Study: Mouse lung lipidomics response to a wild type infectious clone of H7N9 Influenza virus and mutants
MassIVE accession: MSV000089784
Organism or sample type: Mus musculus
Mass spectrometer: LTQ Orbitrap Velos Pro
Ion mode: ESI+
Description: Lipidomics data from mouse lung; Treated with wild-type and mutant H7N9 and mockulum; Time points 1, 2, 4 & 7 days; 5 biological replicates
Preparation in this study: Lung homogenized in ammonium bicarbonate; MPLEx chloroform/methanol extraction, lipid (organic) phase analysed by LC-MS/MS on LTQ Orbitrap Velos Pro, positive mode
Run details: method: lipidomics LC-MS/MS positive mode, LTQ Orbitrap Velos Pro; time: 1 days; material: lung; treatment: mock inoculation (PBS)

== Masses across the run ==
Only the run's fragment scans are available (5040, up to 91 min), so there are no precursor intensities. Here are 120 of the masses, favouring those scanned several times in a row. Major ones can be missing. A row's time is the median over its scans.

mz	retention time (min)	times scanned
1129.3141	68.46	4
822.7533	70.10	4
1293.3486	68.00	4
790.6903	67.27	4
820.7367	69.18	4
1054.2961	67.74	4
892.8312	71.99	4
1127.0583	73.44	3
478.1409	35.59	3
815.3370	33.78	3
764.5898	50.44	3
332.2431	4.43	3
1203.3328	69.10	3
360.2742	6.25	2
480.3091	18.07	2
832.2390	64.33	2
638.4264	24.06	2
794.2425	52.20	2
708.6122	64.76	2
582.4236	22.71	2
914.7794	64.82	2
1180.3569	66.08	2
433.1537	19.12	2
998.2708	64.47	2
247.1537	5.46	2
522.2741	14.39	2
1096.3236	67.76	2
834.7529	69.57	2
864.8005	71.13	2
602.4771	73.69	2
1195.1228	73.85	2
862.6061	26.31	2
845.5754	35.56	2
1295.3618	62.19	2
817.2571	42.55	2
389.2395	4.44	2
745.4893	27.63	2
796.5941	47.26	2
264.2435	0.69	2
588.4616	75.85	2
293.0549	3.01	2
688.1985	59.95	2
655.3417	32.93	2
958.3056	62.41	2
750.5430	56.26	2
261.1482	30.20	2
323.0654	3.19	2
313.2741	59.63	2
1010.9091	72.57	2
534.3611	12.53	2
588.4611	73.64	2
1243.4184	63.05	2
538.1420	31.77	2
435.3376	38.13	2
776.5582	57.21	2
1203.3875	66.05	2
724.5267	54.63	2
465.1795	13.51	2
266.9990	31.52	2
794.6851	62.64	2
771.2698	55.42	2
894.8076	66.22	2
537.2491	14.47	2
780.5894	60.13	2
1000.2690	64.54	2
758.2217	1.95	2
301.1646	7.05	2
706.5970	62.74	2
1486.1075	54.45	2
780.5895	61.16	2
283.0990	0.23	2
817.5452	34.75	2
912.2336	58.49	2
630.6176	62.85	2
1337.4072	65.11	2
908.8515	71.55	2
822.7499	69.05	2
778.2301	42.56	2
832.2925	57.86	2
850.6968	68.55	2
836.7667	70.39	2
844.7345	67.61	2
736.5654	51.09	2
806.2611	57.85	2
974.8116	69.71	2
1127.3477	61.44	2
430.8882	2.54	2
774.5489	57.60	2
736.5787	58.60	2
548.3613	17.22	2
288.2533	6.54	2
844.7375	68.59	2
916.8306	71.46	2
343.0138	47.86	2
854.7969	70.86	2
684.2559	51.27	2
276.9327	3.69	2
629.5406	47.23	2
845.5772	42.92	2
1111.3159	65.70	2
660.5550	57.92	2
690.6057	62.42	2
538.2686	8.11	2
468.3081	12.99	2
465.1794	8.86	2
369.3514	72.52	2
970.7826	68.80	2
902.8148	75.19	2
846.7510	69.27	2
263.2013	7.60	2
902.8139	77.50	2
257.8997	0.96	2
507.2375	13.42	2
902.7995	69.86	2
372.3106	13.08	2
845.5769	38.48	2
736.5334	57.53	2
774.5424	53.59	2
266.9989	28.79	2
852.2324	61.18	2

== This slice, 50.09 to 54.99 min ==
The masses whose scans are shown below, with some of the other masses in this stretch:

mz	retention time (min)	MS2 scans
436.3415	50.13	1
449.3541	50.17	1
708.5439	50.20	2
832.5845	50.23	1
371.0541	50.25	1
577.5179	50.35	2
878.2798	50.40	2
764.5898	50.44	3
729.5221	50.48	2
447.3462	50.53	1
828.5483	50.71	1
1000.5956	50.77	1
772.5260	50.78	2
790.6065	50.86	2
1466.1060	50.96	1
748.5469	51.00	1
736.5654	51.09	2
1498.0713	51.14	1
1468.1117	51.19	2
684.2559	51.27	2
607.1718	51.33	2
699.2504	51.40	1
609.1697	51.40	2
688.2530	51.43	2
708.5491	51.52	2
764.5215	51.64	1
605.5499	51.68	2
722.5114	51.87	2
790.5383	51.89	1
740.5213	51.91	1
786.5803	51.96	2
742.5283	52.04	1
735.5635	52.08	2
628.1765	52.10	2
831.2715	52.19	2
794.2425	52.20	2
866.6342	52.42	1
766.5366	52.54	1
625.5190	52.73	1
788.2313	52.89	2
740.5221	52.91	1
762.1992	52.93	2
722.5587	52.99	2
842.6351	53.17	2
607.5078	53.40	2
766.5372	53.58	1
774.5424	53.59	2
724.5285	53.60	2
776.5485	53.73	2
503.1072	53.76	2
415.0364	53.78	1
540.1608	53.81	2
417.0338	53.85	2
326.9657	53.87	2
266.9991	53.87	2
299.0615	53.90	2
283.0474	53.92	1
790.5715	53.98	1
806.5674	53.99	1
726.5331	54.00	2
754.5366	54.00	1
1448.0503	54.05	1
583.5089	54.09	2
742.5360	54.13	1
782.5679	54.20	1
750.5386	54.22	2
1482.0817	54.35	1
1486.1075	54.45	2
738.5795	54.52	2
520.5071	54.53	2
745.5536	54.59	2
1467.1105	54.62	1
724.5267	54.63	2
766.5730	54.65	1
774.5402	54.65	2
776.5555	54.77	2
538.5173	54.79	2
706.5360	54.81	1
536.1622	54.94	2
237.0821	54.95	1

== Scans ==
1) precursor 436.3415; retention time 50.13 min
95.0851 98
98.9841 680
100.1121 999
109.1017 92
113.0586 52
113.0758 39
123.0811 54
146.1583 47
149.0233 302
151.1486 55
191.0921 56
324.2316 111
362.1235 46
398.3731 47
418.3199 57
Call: Best ion formula, uncertain: C26H46NO4+. Another ion of the same compound would help confirm this.
Peak assignments:
  m/z 151.1486 C11H19+
  m/z 149.0233 C8H5O3+
  m/z 123.0811 C8H11O+
  m/z 109.1017 C8H13+
  m/z 95.0851 C7H11+

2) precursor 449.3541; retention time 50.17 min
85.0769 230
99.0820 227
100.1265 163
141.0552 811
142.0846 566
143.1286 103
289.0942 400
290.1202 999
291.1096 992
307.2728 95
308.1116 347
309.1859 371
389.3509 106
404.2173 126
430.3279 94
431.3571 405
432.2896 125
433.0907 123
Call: Low-mass fragments fit 143.1286 C6H15N4+, 141.0552 C7H9O3+. No formula scored well. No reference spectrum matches.

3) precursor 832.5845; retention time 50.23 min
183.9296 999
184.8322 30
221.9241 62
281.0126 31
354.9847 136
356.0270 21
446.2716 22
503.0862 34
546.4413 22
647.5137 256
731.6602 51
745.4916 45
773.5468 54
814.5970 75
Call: Best ion formula, uncertain: C48H83NO8P+. Some main peaks are unassigned, so the spectrum may be mixed.

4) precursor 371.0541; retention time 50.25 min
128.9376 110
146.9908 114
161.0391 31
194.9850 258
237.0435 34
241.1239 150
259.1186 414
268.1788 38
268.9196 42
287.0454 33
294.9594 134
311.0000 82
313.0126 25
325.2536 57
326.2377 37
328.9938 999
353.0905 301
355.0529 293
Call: Reads as metal adduct ion. A better scan would help confirm this.

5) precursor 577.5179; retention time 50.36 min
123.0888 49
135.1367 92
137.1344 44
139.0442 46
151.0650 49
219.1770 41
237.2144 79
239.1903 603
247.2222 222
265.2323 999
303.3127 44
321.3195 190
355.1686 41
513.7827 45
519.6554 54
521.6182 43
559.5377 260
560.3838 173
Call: Composition C37H69O4+; not identified further. A better scan would help confirm this.

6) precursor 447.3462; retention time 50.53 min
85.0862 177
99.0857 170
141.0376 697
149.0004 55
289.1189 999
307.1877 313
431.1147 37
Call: Best ion formula, uncertain: C28H47O4+. Some main peaks are unassigned, so the spectrum may be mixed.

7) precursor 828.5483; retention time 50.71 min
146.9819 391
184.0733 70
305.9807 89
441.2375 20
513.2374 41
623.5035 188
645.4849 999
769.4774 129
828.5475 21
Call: C46H80NNaO8P+; most likely C46H80NO8P as [M+Na]+. No structure assigned. Likely class: Glycerophospholipids.
Peak assignments:
  m/z 828.5475 C46H80NNaO8P+ precursor
  m/z 769.4774 C43H71NaO8P+ loss of C3H9N
  m/z 513.2374 C27H39NaO6P+
  m/z 146.9819 C2H5NaO4P+

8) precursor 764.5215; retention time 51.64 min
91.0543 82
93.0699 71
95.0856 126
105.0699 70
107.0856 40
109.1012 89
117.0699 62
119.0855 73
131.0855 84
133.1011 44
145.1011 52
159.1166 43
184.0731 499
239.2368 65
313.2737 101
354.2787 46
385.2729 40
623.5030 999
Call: Composition C43H75NO8P+; not identified further. Likely class: Glycerophospholipids.
Peak assignments:
  m/z 623.5030 C41H67O4+
  m/z 354.2787 C24H36NO+
  m/z 313.2737 C19H37O3+
  m/z 239.2368 C16H31O+
  m/z 184.0731 C5H15NO4P+
  m/z 159.1166 C12H15+
  m/z 145.1011 C11H13+
  m/z 133.1011 C10H13+
  m/z 131.0855 C10H11+
  m/z 119.0855 C9H11+
  m/z 117.0699 C9H9+
  m/z 109.1012 C8H13+
  m/z 107.0856 C8H11+
  m/z 105.0699 C8H9+
  m/z 95.0856 C7H11+
  m/z 93.0699 C7H9+
  m/z 91.0543 C7H7+

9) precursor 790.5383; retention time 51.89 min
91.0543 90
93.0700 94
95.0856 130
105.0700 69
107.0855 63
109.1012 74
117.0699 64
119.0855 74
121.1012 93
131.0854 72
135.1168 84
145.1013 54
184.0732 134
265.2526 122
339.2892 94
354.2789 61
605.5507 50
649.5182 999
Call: Composition C45H77NO8P+; not identified further. Likely class: Glycerophospholipids.
Peak assignments:
  m/z 649.5182 C43H69O4+
  m/z 605.5507 C39H73O4+
  m/z 354.2789 C24H36NO+
  m/z 339.2892 C21H39O3+
  m/z 265.2526 C18H33O+
  m/z 184.0732 C5H15NO4P+
  m/z 145.1013 C11H13+
  m/z 135.1168 C10H15+
  m/z 131.0854 C10H11+
  m/z 121.1012 C9H13+
  m/z 119.0855 C9H11+
  m/z 117.0699 C9H9+
  m/z 109.1012 C8H13+
  m/z 107.0855 C8H11+
  m/z 105.0700 C8H9+
  m/z 95.0856 C7H11+
  m/z 93.0700 C7H9+
  m/z 91.0543 C7H7+

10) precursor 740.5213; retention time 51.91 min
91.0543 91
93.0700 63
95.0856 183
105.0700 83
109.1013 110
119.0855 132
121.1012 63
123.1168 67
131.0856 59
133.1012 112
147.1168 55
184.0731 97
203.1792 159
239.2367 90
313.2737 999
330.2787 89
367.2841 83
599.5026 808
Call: Composition C41H75NO8P+; not identified further. Likely class: Glycerophospholipids.
Peak assignments:
  m/z 599.5026 C39H67O4+
  m/z 367.2841 C22H39O4+
  m/z 330.2787 C22H36NO+
  m/z 313.2737 C19H37O3+
  m/z 239.2367 C16H31O+
  m/z 203.1792 C15H23+
  m/z 184.0731 C5H15NO4P+
  m/z 147.1168 C11H15+
  m/z 133.1012 C10H13+
  m/z 131.0856 C10H11+
  m/z 123.1168 C9H15+
  m/z 121.1012 C9H13+
  m/z 119.0855 C9H11+
  m/z 109.1013 C8H13+
  m/z 105.0700 C8H9+
  m/z 95.0856 C7H11+
  m/z 93.0700 C7H9+
  m/z 91.0543 C7H7+

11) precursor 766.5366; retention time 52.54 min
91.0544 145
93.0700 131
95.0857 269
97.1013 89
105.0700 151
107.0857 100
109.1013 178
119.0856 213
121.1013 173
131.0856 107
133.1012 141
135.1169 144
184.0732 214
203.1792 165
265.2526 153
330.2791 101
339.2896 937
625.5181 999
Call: Composition C43H77NO8P+; not identified further. Likely class: Glycerophospholipids.
Peak assignments:
  m/z 625.5181 C41H69O4+
  m/z 339.2896 C21H39O3+
  m/z 330.2791 C22H36NO+
  m/z 265.2526 C18H33O+
  m/z 203.1792 C15H23+
  m/z 184.0732 C5H15NO4P+
  m/z 135.1169 C10H15+
  m/z 133.1012 C10H13+
  m/z 131.0856 C10H11+
  m/z 121.1013 C9H13+
  m/z 119.0856 C9H11+
  m/z 109.1013 C8H13+
  m/z 107.0857 C8H11+
  m/z 105.0700 C8H9+
  m/z 97.1013 C7H13+
  m/z 95.0857 C7H11+
  m/z 93.0700 C7H9+
  m/z 91.0544 C7H7+

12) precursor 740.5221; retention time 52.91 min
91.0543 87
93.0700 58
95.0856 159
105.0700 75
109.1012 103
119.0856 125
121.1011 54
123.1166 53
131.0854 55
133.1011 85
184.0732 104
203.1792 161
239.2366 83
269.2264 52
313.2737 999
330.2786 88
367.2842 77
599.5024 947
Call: Composition C41H75NO8P+; not identified further. Likely class: Glycerophospholipids.
Peak assignments:
  m/z 599.5024 C39H67O4+
  m/z 367.2842 C22H39O4+
  m/z 330.2786 C22H36NO+
  m/z 313.2737 C19H37O3+
  m/z 269.2264 C20H29+
  m/z 239.2366 C16H31O+
  m/z 203.1792 C15H23+
  m/z 184.0732 C5H15NO4P+
  m/z 133.1011 C10H13+
  m/z 131.0854 C10H11+
  m/z 123.1166 C9H15+
  m/z 121.1011 C9H13+
  m/z 119.0856 C9H11+
  m/z 109.1012 C8H13+
  m/z 105.0700 C8H9+
  m/z 95.0856 C7H11+
  m/z 93.0700 C7H9+
  m/z 91.0543 C7H7+

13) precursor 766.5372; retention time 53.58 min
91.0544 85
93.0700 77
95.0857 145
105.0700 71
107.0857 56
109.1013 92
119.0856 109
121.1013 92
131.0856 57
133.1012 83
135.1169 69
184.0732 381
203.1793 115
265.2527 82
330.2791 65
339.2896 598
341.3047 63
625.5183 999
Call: Composition C43H77NO8P+; not identified further. Likely class: Glycerophospholipids.
Peak assignments:
  m/z 625.5183 C41H69O4+
  m/z 341.3047 C21H41O3+
  m/z 339.2896 C21H39O3+
  m/z 330.2791 C22H36NO+
  m/z 265.2527 C18H33O+
  m/z 203.1793 C15H23+
  m/z 184.0732 C5H15NO4P+
  m/z 135.1169 C10H15+
  m/z 133.1012 C10H13+
  m/z 131.0856 C10H11+
  m/z 121.1013 C9H13+
  m/z 119.0856 C9H11+
  m/z 109.1013 C8H13+
  m/z 107.0857 C8H11+
  m/z 105.0700 C8H9+
  m/z 95.0857 C7H11+
  m/z 93.0700 C7H9+
  m/z 91.0544 C7H7+

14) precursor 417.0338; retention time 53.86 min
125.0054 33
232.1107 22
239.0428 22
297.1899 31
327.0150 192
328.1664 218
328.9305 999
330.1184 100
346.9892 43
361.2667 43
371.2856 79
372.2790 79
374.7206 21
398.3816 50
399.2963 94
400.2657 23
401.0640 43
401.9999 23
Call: Best ion formula, uncertain: C23H14O4PS+. A better scan would help confirm this. Some main peaks are unassigned, so the spectrum may be mixed.

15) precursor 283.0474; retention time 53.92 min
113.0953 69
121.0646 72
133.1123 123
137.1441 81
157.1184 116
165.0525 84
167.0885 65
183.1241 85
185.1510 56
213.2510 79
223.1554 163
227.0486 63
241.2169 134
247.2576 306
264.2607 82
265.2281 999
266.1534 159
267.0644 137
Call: Low-mass fragments fit 121.0646 C8H9O+. No formula scored well. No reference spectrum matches.

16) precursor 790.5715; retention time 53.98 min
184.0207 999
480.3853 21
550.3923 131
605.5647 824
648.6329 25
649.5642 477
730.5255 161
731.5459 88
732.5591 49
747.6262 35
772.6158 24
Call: Best ion formula, uncertain: C46H81NO7P+.

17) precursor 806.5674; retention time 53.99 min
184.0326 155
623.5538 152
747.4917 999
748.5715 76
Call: Best ion formula, uncertain: C44H82NNaO8P+.
Peak assignments:
  m/z 747.4917 C41H73NaO8P+ loss of C3H9N
  m/z 623.5538 C39H76O3P+

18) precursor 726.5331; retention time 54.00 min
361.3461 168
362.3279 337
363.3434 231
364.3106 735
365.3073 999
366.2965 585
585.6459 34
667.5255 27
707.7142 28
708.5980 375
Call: Best ion formula, uncertain: C41H75NO7P+. The selected precursor is its M+2 isotope peak.

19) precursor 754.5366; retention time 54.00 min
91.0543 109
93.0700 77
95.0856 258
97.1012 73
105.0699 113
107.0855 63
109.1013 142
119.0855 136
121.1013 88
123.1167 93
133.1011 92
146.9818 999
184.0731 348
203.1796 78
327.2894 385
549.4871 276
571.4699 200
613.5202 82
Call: Composition C42H77NO8P+; not identified further. Likely class: Glycerophospholipids.
Peak assignments:
  m/z 613.5202 C40H69O4+
  m/z 571.4699 C37H63O4+
  m/z 549.4871 C35H65O4+
  m/z 327.2894 C20H39O3+
  m/z 203.1796 C15H23+
  m/z 184.0731 C5H15NO4P+
  m/z 133.1011 C10H13+
  m/z 123.1167 C9H15+
  m/z 121.1013 C9H13+
  m/z 119.0855 C9H11+
  m/z 109.1013 C8H13+
  m/z 107.0855 C8H11+
  m/z 105.0699 C8H9+
  m/z 97.1012 C7H13+
  m/z 95.0856 C7H11+
  m/z 93.0700 C7H9+
  m/z 91.0543 C7H7+

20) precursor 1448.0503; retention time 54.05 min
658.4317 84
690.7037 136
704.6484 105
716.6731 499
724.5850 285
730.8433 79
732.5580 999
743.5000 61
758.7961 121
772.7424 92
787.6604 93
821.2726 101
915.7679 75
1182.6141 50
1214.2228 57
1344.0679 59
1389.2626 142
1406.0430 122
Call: Best ion formula, uncertain: C82H149N2O14P2+. Another ion of the same compound would help confirm this. Some main peaks are unassigned, so the spectrum may be mixed.

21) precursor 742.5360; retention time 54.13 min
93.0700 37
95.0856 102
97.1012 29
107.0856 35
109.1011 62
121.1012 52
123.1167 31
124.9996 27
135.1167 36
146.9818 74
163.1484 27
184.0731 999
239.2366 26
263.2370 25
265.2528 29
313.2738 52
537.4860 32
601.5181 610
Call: Composition C41H77NO8P+; not identified further. Likely class: Glycerophospholipids.
Peak assignments:
  m/z 601.5181 C39H69O4+
  m/z 313.2738 C19H37O3+
  m/z 184.0731 C5H15NO4P+
  m/z 121.1012 C9H13+
  m/z 109.1011 C8H13+
  m/z 95.0856 C7H11+

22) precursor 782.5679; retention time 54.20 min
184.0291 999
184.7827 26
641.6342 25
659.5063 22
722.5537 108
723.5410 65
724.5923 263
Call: Best ion formula, uncertain: C44H81NO8P+. Likely class: Glycerophospholipids. A better scan would help confirm this.
Peak assignments:
  m/z 184.0291 C8H9O3P+•

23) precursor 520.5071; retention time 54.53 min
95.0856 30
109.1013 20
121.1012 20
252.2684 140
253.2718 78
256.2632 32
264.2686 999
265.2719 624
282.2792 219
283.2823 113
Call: ceramide; Cer 18:1;O2/16:0; C34H67NO3; [M+H-H2O]+.
Peak assignments:
  m/z 282.2792 C18H36NO+
  m/z 264.2686 C18H34N+
  m/z 252.2684 C17H34N+

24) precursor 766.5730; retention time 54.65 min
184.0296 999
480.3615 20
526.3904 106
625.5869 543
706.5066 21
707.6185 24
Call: Best ion formula, uncertain: C44H81NO7P+. Another ion of the same compound would help confirm this.

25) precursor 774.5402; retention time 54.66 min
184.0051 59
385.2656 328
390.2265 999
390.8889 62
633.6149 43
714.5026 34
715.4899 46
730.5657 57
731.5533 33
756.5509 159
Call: Composition C45H77NO7P+; not identified further. A better scan would help confirm this.

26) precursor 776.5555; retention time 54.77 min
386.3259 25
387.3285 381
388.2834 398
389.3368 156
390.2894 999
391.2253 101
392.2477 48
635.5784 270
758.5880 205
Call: Composition C45H79NO7P+; not identified further. Likely class: Glycerophospholipids. A better scan would help confirm this.
Peak assignments:
  m/z 635.5784 C44H75O2+
  m/z 388.2834 C24H38NO3+

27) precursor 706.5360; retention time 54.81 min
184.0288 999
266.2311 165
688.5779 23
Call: Best ion formula, uncertain: C38H77NO8P+. A better scan would help confirm this.
Peak assignments:
  m/z 184.0288 C8H9O3P+•

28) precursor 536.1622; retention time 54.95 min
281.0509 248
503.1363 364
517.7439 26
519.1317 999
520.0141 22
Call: Reads as siloxane background ion. A better scan would help confirm this.

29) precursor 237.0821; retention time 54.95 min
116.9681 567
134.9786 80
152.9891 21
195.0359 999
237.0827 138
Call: Reads as inorganic or metal-containing ion.

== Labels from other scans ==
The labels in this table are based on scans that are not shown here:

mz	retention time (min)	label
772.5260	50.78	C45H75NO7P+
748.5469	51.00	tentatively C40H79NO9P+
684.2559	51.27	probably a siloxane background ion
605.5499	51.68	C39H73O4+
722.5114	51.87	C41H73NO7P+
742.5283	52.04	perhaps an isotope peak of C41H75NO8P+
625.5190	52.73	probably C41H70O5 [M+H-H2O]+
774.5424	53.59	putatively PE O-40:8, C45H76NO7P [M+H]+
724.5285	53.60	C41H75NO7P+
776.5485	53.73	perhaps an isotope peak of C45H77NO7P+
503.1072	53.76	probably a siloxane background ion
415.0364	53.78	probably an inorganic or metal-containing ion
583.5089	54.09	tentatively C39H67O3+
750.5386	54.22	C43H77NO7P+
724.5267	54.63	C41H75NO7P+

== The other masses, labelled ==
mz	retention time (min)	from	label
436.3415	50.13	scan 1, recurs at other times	tentatively C26H46NO4+ (perhaps background, or a peak's tail)
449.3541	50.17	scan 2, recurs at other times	unknown (perhaps background, or a peak's tail)
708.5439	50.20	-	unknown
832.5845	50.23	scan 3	tentatively C48H83NO8P+ (the spectrum may be mixed)
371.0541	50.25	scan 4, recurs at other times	probably a metal adduct ion (perhaps background, or a peak's tail)
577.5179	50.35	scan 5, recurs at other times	probably C37H69O4+ (perhaps background, or a peak's tail)
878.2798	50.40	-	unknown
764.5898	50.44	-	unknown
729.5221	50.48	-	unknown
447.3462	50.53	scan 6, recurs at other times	tentatively C28H47O4+ (the spectrum may be mixed) (perhaps background, or a peak's tail)
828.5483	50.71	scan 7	probably C46H80NO8P [M+Na]+
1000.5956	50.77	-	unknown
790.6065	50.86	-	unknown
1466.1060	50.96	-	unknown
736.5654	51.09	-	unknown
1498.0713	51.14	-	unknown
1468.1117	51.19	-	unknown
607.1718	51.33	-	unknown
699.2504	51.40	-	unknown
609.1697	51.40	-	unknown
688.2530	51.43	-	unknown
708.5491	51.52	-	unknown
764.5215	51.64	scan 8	C43H75NO8P+
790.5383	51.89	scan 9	C45H77NO8P+
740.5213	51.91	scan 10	C41H75NO8P+
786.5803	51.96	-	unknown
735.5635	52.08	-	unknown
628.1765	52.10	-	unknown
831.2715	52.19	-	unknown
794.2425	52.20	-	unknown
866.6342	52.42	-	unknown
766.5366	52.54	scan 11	C43H77NO8P+
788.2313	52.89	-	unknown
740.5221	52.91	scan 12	C41H75NO8P+
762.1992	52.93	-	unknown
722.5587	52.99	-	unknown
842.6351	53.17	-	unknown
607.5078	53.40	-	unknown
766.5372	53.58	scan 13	C43H77NO8P+
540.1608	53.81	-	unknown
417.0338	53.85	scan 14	tentatively C23H14O4PS+ (the spectrum may be mixed)
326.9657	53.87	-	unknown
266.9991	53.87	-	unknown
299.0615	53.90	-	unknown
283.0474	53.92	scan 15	unknown
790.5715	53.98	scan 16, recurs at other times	tentatively C46H81NO7P+ (perhaps background, or a peak's tail)
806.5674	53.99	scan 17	tentatively C44H82NNaO8P+
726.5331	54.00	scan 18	perhaps an isotope peak of C41H75NO7P+
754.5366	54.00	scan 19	C42H77NO8P+
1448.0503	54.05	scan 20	tentatively C82H149N2O14P2+ (the spectrum may be mixed)
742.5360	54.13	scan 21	C41H77NO8P+
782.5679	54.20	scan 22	tentatively C44H81NO8P+
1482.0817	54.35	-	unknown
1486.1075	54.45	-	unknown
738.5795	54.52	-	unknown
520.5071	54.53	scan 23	Cer 18:1;O2/16:0, C34H67NO3 [M+H-H2O]+
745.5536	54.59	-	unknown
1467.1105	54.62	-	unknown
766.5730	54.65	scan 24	tentatively C44H81NO7P+
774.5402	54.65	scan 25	probably C45H77NO7P+
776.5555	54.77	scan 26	probably C45H79NO7P+
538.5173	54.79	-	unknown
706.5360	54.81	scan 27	tentatively C38H77NO8P+
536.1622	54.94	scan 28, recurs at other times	probably a siloxane background ion (perhaps background, or a peak's tail)
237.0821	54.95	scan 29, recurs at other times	probably an inorganic or metal-containing ion (perhaps background, or a peak's tail)